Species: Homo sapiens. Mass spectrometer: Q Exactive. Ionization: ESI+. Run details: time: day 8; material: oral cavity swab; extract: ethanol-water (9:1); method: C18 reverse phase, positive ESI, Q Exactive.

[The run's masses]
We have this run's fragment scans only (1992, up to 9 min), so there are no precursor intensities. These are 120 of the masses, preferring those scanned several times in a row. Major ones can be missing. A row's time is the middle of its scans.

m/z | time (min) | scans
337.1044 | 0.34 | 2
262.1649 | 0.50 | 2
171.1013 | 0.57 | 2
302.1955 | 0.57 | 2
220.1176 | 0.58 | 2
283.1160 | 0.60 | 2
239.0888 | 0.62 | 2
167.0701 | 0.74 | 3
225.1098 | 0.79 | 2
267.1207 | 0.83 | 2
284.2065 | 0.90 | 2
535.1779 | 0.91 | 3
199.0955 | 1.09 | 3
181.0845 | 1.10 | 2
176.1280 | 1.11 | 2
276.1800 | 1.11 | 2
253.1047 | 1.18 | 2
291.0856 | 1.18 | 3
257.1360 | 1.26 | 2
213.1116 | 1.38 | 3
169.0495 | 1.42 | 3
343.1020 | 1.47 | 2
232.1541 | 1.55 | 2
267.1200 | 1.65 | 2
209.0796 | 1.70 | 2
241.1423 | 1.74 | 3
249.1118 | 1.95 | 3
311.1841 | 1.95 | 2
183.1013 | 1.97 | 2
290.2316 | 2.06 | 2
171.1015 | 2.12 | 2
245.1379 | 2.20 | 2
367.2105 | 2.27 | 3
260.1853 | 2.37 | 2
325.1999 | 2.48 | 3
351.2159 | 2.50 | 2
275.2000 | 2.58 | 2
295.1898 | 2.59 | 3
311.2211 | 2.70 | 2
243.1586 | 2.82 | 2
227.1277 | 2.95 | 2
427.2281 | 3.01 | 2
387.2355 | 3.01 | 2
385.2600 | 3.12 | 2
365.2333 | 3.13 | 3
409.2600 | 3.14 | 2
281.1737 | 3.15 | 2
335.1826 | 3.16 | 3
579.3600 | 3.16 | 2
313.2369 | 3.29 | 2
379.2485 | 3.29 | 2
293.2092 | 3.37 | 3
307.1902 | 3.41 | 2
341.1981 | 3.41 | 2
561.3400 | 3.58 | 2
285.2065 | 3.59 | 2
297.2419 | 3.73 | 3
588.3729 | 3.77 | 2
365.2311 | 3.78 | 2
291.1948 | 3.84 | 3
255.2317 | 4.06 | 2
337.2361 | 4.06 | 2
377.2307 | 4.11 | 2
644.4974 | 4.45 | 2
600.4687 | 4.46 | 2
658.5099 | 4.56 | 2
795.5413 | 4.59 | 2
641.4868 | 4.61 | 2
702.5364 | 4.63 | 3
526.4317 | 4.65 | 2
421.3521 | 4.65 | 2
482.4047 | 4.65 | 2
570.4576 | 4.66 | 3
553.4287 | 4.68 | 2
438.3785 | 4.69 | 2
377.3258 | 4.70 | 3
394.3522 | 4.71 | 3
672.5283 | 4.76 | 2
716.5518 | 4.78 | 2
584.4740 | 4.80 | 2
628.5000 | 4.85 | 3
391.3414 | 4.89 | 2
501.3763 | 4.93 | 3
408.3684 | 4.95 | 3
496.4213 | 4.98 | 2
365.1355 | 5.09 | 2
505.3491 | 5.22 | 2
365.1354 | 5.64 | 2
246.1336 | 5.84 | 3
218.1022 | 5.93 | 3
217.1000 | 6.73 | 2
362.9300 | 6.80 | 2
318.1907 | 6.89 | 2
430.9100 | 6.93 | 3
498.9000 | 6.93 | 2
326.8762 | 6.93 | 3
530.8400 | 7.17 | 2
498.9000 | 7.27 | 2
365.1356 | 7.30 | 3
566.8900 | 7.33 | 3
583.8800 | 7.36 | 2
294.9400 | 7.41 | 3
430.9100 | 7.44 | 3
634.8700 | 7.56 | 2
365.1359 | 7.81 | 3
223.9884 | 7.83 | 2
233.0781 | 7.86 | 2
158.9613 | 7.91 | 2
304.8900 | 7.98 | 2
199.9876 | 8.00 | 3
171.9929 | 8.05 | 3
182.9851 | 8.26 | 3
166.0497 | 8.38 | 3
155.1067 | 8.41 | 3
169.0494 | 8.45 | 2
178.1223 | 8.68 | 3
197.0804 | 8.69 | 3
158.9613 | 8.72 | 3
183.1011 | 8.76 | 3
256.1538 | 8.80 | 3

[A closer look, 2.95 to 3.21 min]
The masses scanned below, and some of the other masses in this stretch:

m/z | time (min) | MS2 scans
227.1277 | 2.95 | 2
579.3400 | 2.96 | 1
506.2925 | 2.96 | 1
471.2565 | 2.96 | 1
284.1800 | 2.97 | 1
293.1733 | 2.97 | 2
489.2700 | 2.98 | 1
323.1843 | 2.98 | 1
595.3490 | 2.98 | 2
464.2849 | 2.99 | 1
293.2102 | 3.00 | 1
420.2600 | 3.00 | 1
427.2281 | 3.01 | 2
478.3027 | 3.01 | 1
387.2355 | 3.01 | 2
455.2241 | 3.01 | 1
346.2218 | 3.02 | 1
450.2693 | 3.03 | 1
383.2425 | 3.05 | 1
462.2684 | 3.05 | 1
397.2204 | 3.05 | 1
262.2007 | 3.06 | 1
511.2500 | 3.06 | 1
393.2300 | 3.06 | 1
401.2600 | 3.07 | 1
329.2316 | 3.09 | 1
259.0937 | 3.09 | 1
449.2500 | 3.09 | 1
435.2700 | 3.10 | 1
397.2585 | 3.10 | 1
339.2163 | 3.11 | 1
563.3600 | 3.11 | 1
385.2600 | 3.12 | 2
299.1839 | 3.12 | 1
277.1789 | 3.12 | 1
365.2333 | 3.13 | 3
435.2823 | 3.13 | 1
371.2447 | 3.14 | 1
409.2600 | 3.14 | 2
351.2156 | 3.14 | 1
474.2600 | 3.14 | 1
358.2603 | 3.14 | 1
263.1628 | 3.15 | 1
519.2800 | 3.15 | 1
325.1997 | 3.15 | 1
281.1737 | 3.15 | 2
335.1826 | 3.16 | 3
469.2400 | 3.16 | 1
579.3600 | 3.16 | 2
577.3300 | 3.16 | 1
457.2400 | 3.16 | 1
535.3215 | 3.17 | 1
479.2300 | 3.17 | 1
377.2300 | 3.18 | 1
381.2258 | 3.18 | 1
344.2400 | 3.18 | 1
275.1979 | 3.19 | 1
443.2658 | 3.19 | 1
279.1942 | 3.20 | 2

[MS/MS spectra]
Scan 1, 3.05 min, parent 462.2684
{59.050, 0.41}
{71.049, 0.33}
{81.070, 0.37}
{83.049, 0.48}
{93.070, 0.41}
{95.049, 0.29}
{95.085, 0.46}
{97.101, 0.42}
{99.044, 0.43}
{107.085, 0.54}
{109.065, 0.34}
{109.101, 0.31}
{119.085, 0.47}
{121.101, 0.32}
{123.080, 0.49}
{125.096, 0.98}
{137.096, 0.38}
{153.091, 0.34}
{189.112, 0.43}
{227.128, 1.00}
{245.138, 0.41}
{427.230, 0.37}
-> C22H40NO9+; most likely C22H36O9 as [M+NH4]+. No structure assigned.
Assigned peaks: 245.138 C12H21O5+; 227.128 C12H19O4+; 189.112 C9H17O4+; 153.091 C9H13O2+; 137.096 C9H13O+; 119.085 C9H11+; 109.101 C8H13+; 109.065 C7H9O+; 107.085 C8H11+; 99.044 C5H7O2+; 97.101 C7H13+; 95.085 C7H11+; 95.049 C6H7O+; 93.070 C7H9+; 83.049 C5H7O+; 81.070 C6H9+; 71.049 C4H7O+; 59.050 C3H7O+

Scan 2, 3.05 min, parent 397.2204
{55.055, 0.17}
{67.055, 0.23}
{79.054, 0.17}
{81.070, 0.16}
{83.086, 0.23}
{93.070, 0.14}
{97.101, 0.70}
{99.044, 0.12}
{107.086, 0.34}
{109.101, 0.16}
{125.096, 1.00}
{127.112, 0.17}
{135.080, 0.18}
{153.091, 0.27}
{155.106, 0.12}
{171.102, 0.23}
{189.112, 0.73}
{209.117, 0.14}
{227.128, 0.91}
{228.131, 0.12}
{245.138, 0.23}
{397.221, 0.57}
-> Small ions: 109.101 C8H13+, 107.086 C8H11+, 97.101 C7H13+, 93.070 C7H9+, 83.086 C6H11+, 81.070 C6H9+, 79.054 C6H7+, 67.055 C5H7+, 55.055 C4H7+. Tentative formulas, best first: C21H33O7+ 0.37. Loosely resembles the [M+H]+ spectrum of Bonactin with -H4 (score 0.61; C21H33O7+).

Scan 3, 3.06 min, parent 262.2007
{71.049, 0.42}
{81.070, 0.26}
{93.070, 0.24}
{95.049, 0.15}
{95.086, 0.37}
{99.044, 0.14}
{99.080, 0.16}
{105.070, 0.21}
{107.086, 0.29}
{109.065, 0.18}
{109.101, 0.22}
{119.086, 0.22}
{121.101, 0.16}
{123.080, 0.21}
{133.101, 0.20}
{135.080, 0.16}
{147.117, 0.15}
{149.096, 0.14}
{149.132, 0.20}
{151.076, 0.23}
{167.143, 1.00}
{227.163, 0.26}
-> C13H28NO4+; most likely C13H24O4 as [M+NH4]+. No structure assigned.
Assigned peaks: 227.163 C13H23O3+ (loss of H2O + NH3); 167.143 C11H19O+; 149.132 C11H17+; 147.117 C11H15+; 119.086 C9H11+; 109.101 C8H13+; 109.065 C7H9O+; 107.086 C8H11+; 105.070 C8H9+; 99.080 C6H11O+; 99.044 C5H7O2+; 95.086 C7H11+; 95.049 C6H7O+; 93.070 C7H9+; 81.070 C6H9+; 71.049 C4H7O+

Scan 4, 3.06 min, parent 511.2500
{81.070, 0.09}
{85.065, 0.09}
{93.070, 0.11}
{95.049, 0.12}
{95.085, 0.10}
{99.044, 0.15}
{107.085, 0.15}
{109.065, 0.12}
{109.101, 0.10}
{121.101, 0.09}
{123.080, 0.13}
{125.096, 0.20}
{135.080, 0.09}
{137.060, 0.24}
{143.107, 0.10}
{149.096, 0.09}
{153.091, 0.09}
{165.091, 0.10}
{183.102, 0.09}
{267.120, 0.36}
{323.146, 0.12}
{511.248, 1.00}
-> Tentative composition C24H40NaO10+.
Assigned peaks: 511.248 precursor; 323.146 C15H24NaO6+; 267.120 C12H20NaO5+; 183.102 C10H15O3+; 165.091 C10H13O2+; 153.091 C9H13O2+; 143.107 C8H15O2+; 137.060 C8H9O2+; 109.101 C8H13+; 109.065 C7H9O+; 107.085 C8H11+; 99.044 C5H7O2+; 95.085 C7H11+; 95.049 C6H7O+; 93.070 C7H9+; 85.065 C5H9O+; 81.070 C6H9+

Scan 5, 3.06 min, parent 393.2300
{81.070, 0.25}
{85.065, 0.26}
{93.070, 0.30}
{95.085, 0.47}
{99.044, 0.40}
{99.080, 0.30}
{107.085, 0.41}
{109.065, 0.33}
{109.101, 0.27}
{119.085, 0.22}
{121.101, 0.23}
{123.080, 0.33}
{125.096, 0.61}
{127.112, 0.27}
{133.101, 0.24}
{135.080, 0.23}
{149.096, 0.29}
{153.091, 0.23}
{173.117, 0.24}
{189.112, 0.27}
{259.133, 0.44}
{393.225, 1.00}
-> Small ions: 119.085 C9H11+, 109.101 C8H13+, 107.085 C8H11+, 95.085 C7H11+, 93.070 C7H9+, 81.070 C6H9+.

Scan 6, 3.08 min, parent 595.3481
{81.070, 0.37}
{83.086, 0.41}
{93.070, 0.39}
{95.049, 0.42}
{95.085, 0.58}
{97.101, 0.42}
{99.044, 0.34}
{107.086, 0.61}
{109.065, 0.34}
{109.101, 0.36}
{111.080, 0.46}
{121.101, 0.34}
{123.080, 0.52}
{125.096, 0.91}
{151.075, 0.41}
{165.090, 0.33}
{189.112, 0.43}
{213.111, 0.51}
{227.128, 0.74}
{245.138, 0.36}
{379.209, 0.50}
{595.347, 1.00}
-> Tentative composition C30H52NaO10+. A better scan would help confirm this.
Assigned peaks: 595.347 precursor; 245.138 C12H21O5+; 227.128 C12H19O4+; 213.111 C11H17O4+; 189.112 C9H17O4+; 165.090 C10H13O2+; 151.075 C9H11O2+; 111.080 C7H11O+; 109.101 C8H13+; 109.065 C7H9O+; 107.086 C8H11+; 99.044 C5H7O2+; 97.101 C7H13+; 95.085 C7H11+; 95.049 C6H7O+; 93.070 C7H9+; 83.086 C6H11+; 81.070 C6H9+

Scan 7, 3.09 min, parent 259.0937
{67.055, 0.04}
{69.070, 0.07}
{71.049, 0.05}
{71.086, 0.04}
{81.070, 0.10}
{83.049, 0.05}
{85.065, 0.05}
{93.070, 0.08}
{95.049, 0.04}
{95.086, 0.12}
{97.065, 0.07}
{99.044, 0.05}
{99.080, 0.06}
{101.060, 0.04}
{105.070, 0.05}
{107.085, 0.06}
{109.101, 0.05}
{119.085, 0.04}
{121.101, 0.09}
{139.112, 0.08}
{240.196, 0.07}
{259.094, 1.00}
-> C13H16NaO4+; most likely C13H16O4 as [M+Na]+. No structure assigned.
Assigned peaks: 259.094 precursor; 139.112 C9H15O+; 119.085 C9H11+; 109.101 C8H13+; 107.085 C8H11+; 105.070 C8H9+; 101.060 C5H9O2+; 99.080 C6H11O+; 99.044 C5H7O2+; 97.065 C6H9O+; 95.086 C7H11+; 95.049 C6H7O+; 93.070 C7H9+; 85.065 C5H9O+; 83.049 C5H7O+; 81.070 C6H9+; 71.086 C5H11+; 71.049 C4H7O+; 69.070 C5H9+; 67.055 C5H7+

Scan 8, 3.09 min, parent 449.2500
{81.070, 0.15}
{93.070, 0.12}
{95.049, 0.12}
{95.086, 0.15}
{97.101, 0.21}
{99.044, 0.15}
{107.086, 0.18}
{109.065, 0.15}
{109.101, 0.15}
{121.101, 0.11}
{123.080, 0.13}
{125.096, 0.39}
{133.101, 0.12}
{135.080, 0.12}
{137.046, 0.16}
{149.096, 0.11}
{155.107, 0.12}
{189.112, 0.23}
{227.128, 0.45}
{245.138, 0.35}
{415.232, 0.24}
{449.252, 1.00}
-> C23H38NaO7+; most likely C23H38O7 as [M+Na]+. No structure assigned. Another ion of the same compound would help confirm this.
Assigned peaks: 449.252 precursor; 245.138 C12H21O5+; 227.128 C12H19O4+; 189.112 C9H17O4+; 155.107 C9H15O2+; 109.101 C8H13+; 109.065 C7H9O+; 107.086 C8H11+; 99.044 C5H7O2+; 97.101 C7H13+; 95.086 C7H11+; 95.049 C6H7O+; 93.070 C7H9+; 81.070 C6H9+

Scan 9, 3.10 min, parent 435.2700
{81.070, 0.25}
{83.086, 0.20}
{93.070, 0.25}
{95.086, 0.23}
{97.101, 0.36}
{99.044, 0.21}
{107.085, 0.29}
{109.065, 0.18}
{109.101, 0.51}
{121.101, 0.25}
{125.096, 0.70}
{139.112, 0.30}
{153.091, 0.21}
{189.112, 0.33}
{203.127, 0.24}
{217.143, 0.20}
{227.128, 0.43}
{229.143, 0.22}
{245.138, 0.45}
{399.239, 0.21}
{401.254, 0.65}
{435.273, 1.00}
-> Tentative composition C23H40NaO6+. Another ion of the same compound would help confirm this.
Assigned peaks: 435.273 precursor; 245.138 C12H21O5+; 229.143 C12H21O4+; 227.128 C12H19O4+; 217.143 C11H21O4+; 203.127 C10H19O4+; 189.112 C9H17O4+; 153.091 C9H13O2+; 139.112 C9H15O+; 109.101 C8H13+; 109.065 C7H9O+; 107.085 C8H11+; 99.044 C5H7O2+; 97.101 C7H13+; 95.086 C7H11+; 93.070 C7H9+; 83.086 C6H11+; 81.070 C6H9+

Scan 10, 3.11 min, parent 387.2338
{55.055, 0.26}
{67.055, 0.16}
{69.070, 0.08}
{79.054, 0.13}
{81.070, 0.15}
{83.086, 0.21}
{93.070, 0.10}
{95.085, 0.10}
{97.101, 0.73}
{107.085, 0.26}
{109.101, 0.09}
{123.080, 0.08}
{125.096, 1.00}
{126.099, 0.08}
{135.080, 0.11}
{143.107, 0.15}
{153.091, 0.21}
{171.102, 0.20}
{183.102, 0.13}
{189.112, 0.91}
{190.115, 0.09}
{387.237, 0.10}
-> Small ions: 109.101 C8H13+, 107.085 C8H11+, 97.101 C7H13+, 95.085 C7H11+, 93.070 C7H9+, 83.086 C6H11+, 81.070 C6H9+, 79.054 C6H7+, 69.070 C5H9+, 67.055 C5H7+, 55.055 C4H7+. Tentative formulas, best first: C15H35N2O9+ 0.12.

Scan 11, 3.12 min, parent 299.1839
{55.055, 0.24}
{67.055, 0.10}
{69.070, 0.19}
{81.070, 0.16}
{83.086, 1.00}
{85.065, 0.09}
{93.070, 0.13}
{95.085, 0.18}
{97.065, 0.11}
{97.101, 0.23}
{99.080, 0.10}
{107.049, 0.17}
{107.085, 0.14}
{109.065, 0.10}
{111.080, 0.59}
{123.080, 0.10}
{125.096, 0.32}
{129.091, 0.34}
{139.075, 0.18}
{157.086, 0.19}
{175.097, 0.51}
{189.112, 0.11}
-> Tentative composition C16H27O5+.
Assigned peaks: 189.112 C9H17O4+; 175.097 C8H15O4+; 157.086 C8H13O3+; 139.075 C8H11O2+; 129.091 C7H13O2+; 111.080 C7H11O+; 109.065 C7H9O+; 107.085 C8H11+; 107.049 C7H7O+; 99.080 C6H11O+; 97.101 C7H13+; 97.065 C6H9O+; 95.085 C7H11+; 93.070 C7H9+; 85.065 C5H9O+; 83.086 C6H11+; 81.070 C6H9+; 69.070 C5H9+; 67.055 C5H7+; 55.055 C4H7+

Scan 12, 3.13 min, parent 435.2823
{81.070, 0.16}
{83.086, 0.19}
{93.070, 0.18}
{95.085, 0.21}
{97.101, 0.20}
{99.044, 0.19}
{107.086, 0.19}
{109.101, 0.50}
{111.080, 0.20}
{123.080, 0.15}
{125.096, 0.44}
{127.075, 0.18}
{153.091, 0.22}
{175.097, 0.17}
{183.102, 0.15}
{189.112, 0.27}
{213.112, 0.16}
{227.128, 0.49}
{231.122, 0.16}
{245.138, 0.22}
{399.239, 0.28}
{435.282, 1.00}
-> Small ions: 109.101 C8H13+, 107.086 C8H11+, 97.101 C7H13+, 95.085 C7H11+, 93.070 C7H9+, 83.086 C6H11+, 81.070 C6H9+.

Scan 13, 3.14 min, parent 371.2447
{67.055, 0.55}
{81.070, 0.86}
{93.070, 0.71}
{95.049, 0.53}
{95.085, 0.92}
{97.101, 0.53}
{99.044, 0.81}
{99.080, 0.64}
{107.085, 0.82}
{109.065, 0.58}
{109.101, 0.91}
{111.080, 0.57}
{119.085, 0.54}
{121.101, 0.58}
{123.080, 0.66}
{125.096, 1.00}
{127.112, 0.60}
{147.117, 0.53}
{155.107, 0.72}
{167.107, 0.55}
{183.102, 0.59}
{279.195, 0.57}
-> Tentative composition C20H35O6+. Another ion of the same compound would help confirm this.
Assigned peaks: 279.195 C17H27O3+ (loss of C3H8O3); 183.102 C10H15O3+; 167.107 C10H15O2+; 155.107 C9H15O2+; 147.117 C11H15+; 127.112 C8H15O+; 119.085 C9H11+; 111.080 C7H11O+; 109.101 C8H13+; 109.065 C7H9O+; 107.085 C8H11+; 99.080 C6H11O+; 99.044 C5H7O2+; 97.101 C7H13+; 95.085 C7H11+; 95.049 C6H7O+; 93.070 C7H9+; 81.070 C6H9+; 67.055 C5H7+

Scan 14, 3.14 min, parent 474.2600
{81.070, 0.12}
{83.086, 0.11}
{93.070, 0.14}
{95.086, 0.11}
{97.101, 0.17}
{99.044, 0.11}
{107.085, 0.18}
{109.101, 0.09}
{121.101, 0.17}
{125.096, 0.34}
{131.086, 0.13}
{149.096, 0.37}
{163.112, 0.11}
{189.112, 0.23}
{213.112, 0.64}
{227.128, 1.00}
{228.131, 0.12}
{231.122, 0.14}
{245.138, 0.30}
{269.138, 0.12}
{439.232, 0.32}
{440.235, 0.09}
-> Tentative composition C21H42NNaO7P+. The call may need more than this one scan.
Assigned peaks: 227.128 C12H19O4+; 213.112 C11H17O4+; 189.112 C9H17O4+; 163.112 C11H15O+; 131.086 C10H11+; 109.101 C8H13+; 107.085 C8H11+; 99.044 C5H7O2+; 97.101 C7H13+; 95.086 C7H11+; 93.070 C7H9+; 83.086 C6H11+; 81.070 C6H9+

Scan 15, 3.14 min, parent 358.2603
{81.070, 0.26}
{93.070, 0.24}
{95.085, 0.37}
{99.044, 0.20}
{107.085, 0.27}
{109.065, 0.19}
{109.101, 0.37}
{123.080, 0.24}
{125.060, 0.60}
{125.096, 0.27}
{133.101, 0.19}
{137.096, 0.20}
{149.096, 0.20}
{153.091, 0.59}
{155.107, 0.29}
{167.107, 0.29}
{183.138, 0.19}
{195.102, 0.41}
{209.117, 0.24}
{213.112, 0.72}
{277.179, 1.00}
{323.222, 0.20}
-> C19H36NO5+; most likely C19H32O5 as [M+NH4]+. No structure assigned.
Assigned peaks: 323.222 C19H31O4+ (loss of H2O + NH3); 277.179 C17H25O3+; 213.112 C11H17O4+; 195.102 C11H15O3+; 183.138 C11H19O2+; 167.107 C10H15O2+; 155.107 C9H15O2+; 153.091 C9H13O2+; 137.096 C9H13O+; 125.060 C7H9O2+; 109.101 C8H13+; 109.065 C7H9O+; 107.085 C8H11+; 99.044 C5H7O2+; 95.085 C7H11+; 93.070 C7H9+; 81.070 C6H9+

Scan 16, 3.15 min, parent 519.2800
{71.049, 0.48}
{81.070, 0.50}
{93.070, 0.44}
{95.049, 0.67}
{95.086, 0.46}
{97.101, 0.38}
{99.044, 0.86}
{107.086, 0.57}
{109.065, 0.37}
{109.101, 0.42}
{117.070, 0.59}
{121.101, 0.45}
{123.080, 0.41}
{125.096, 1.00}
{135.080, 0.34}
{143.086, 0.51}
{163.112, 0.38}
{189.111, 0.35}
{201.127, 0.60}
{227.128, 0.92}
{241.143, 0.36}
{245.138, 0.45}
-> Small ions: 143.086 C11H11+, 117.070 C9H9+, 109.101 C8H13+, 107.086 C8H11+, 97.101 C7H13+, 95.086 C7H11+, 93.070 C7H9+, 81.070 C6H9+, 71.049 C4H7O+. Tentative formulas, best first: C25H43O11+ 0.44.

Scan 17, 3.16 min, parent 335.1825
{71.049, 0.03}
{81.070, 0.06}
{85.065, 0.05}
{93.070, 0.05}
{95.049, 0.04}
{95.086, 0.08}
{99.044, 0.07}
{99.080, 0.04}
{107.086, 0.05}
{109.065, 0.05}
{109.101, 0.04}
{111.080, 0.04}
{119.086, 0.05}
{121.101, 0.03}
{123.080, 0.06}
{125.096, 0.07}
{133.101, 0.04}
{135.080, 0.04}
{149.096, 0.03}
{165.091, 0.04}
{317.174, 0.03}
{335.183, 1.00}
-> C17H28NaO5+; most likely C17H28O5 as [M+Na]+. No structure assigned. A better scan would help confirm this.
Assigned peaks: 335.183 precursor; 317.174 C17H26NaO4+ (loss of H2O); 165.091 C10H13O2+; 119.086 C9H11+; 111.080 C7H11O+; 109.101 C8H13+; 109.065 C7H9O+; 107.086 C8H11+; 99.080 C6H11O+; 99.044 C5H7O2+; 95.086 C7H11+; 95.049 C6H7O+; 93.070 C7H9+; 85.065 C5H9O+; 81.070 C6H9+; 71.049 C4H7O+

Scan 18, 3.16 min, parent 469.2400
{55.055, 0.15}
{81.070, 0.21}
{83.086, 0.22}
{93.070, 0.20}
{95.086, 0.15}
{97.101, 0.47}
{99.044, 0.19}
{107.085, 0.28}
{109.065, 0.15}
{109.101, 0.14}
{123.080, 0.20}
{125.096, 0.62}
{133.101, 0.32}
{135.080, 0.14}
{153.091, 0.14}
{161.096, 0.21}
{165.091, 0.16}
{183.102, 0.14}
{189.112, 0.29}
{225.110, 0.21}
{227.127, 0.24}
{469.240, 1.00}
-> C22H38NaO9+; most likely C22H38O9 as [M+Na]+. No structure assigned. A better scan would help confirm this.
Assigned peaks: 469.240 precursor; 227.127 C12H19O4+; 225.110 C10H18NaO4+; 189.112 C9H17O4+; 183.102 C10H15O3+; 165.091 C10H13O2+; 161.096 C11H13O+; 153.091 C9H13O2+; 109.101 C8H13+; 109.065 C7H9O+; 107.085 C8H11+; 99.044 C5H7O2+; 97.101 C7H13+; 95.086 C7H11+; 93.070 C7H9+; 83.086 C6H11+; 81.070 C6H9+; 55.055 C4H7+

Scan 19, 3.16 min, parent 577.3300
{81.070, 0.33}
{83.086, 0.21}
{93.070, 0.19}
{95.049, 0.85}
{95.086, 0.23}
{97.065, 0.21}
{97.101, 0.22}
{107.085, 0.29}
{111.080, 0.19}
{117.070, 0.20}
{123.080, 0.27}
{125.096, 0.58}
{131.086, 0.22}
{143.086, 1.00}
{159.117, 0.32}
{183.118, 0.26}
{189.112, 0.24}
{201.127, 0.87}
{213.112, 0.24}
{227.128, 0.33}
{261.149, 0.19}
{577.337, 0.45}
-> Small ions: 159.117 C12H15+, 143.086 C11H11+, 131.086 C10H11+, 117.070 C9H9+, 107.085 C8H11+, 97.101 C7H13+, 95.086 C7H11+, 93.070 C7H9+, 83.086 C6H11+, 81.070 C6H9+. Tentative formulas, best first: C39H45O4+ 0.15.

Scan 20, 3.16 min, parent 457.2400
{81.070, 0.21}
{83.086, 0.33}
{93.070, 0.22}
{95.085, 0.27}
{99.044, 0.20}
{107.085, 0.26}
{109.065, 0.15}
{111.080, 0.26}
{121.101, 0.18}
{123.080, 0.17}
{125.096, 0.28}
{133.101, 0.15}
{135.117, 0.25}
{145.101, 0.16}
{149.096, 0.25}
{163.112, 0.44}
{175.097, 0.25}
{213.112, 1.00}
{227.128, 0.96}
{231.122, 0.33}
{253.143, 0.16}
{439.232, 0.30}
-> Small ions: 145.101 C11H13+, 135.117 C10H15+, 107.085 C8H11+, 95.085 C7H11+, 93.070 C7H9+, 83.086 C6H11+, 81.070 C6H9+. Tentative formulas, best first: C23H37O9+ 0.42.

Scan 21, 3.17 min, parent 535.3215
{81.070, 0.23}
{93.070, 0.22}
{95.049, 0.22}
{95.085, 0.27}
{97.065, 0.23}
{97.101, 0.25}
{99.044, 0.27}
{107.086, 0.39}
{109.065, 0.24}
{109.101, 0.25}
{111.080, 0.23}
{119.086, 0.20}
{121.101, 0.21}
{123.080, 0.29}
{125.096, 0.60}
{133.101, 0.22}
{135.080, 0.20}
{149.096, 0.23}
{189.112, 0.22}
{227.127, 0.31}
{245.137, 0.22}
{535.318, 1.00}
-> Small ions: 119.086 C9H11+, 109.101 C8H13+, 107.086 C8H11+, 97.101 C7H13+, 95.085 C7H11+, 93.070 C7H9+, 81.070 C6H9+. Tentative formulas, best first: C25H47N2O10+ 0.13.

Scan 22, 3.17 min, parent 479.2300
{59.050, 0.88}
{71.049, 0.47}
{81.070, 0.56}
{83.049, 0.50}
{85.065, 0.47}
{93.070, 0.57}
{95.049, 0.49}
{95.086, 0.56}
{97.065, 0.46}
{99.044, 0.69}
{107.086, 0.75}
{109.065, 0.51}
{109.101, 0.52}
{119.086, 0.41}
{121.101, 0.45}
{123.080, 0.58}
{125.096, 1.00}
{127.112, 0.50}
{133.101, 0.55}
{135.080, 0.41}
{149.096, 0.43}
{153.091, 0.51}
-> Small ions: 119.086 C9H11+, 109.101 C8H13+, 107.086 C8H11+, 95.086 C7H11+, 93.070 C7H9+, 81.070 C6H9+, 71.049 C4H7O+, 59.050 C3H7O+. Tentative formulas, best first: C25H35O9+ 0.13. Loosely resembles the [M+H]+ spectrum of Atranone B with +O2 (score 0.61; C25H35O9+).

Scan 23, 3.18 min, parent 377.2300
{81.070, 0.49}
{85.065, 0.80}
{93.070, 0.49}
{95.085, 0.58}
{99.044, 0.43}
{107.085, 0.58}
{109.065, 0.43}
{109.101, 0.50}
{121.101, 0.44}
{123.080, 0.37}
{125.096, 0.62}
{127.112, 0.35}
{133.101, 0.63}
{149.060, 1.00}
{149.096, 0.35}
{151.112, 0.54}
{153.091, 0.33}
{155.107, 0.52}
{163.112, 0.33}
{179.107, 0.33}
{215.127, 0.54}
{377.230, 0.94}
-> Tentative composition C22H33O5+. A better scan would help confirm this.
Assigned peaks: 377.230 precursor; 215.127 C11H19O4+; 179.107 C11H15O2+; 163.112 C11H15O+; 155.107 C9H15O2+; 153.091 C9H13O2+; 151.112 C10H15O+; 149.060 C9H9O2+; 127.112 C8H15O+; 109.101 C8H13+; 109.065 C7H9O+; 107.085 C8H11+; 99.044 C5H7O2+; 95.085 C7H11+; 93.070 C7H9+; 85.065 C5H9O+; 81.070 C6H9+

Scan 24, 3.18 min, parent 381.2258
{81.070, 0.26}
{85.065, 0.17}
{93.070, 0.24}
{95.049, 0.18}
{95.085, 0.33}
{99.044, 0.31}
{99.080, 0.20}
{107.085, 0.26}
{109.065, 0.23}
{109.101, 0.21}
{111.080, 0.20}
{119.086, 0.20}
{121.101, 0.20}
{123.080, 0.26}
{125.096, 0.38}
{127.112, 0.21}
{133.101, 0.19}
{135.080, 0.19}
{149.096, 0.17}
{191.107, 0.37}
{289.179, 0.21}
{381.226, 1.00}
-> Tentative composition C19H34NaO6+. Another ion of the same compound would help confirm this.
Assigned peaks: 381.226 precursor; 191.107 C12H15O2+; 127.112 C8H15O+; 119.086 C9H11+; 111.080 C7H11O+; 109.101 C8H13+; 109.065 C7H9O+; 107.085 C8H11+; 99.080 C6H11O+; 99.044 C5H7O2+; 95.085 C7H11+; 95.049 C6H7O+; 93.070 C7H9+; 85.065 C5H9O+; 81.070 C6H9+

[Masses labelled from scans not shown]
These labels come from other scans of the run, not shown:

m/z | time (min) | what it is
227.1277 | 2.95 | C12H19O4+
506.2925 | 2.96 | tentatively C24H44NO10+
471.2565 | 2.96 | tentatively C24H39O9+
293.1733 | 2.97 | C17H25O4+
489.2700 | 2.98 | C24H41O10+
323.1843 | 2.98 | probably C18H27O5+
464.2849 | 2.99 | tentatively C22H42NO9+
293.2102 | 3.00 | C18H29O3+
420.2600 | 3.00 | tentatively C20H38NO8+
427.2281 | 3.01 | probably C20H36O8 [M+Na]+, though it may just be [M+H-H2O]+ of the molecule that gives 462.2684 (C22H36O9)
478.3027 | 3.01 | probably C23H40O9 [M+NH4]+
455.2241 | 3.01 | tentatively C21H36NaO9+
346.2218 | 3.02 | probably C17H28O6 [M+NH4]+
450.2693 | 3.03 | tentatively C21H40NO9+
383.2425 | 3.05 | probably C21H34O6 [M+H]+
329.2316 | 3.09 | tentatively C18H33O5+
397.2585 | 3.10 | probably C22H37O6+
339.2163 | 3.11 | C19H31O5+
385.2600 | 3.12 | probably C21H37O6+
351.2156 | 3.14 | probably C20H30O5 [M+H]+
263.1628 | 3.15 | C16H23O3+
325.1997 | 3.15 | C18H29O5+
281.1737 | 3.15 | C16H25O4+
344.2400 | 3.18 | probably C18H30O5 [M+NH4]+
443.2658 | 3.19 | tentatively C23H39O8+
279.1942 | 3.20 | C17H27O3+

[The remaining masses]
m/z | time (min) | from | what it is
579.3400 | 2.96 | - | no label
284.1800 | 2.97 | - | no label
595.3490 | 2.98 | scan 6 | tentatively C30H52NaO10+
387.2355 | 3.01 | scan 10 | no label
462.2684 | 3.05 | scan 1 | probably C22H36O9 [M+NH4]+
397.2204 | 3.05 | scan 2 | no label
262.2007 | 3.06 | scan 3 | probably C13H24O4 [M+NH4]+
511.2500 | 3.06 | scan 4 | tentatively C24H40NaO10+
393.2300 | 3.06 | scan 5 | no label
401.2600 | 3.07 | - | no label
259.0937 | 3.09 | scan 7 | probably C13H16O4 [M+Na]+
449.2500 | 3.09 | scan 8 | probably C23H38O7 [M+Na]+
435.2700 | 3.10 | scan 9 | tentatively C23H40NaO6+
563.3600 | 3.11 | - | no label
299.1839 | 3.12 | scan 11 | tentatively C16H27O5+
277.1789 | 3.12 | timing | probably [M+H-2H2O]+ of the molecule that gives 335.1826 (C17H28O5)
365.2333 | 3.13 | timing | probably [M+H-H2O]+ of the molecule that gives 383.2425 (C21H34O6)
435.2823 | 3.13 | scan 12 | no label
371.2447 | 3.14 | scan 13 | tentatively C20H35O6+
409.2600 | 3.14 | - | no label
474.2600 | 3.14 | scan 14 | tentatively C21H42NNaO7P+
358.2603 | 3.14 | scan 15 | probably C19H32O5 [M+NH4]+
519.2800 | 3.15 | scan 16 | no label
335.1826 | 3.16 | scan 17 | probably C17H28O5 [M+Na]+
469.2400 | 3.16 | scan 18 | probably C22H38O9 [M+Na]+
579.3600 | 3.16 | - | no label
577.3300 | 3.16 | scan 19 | no label
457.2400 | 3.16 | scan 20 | no label
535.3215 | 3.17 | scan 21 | no label
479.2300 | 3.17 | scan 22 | no label
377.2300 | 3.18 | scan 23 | tentatively C22H33O5+
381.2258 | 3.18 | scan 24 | tentatively C19H34NaO6+
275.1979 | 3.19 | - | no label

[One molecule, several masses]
- At 3.05 min, 2 masses probably come from one molecule, C21H34O6: 383.2425 [M+H]+ and 365.2333 [M+H-H2O]+.
- At 3.16 min, 2 masses probably come from one molecule, C17H28O5: 335.1826 [M+Na]+ and 277.1789 [M+H-2H2O]+.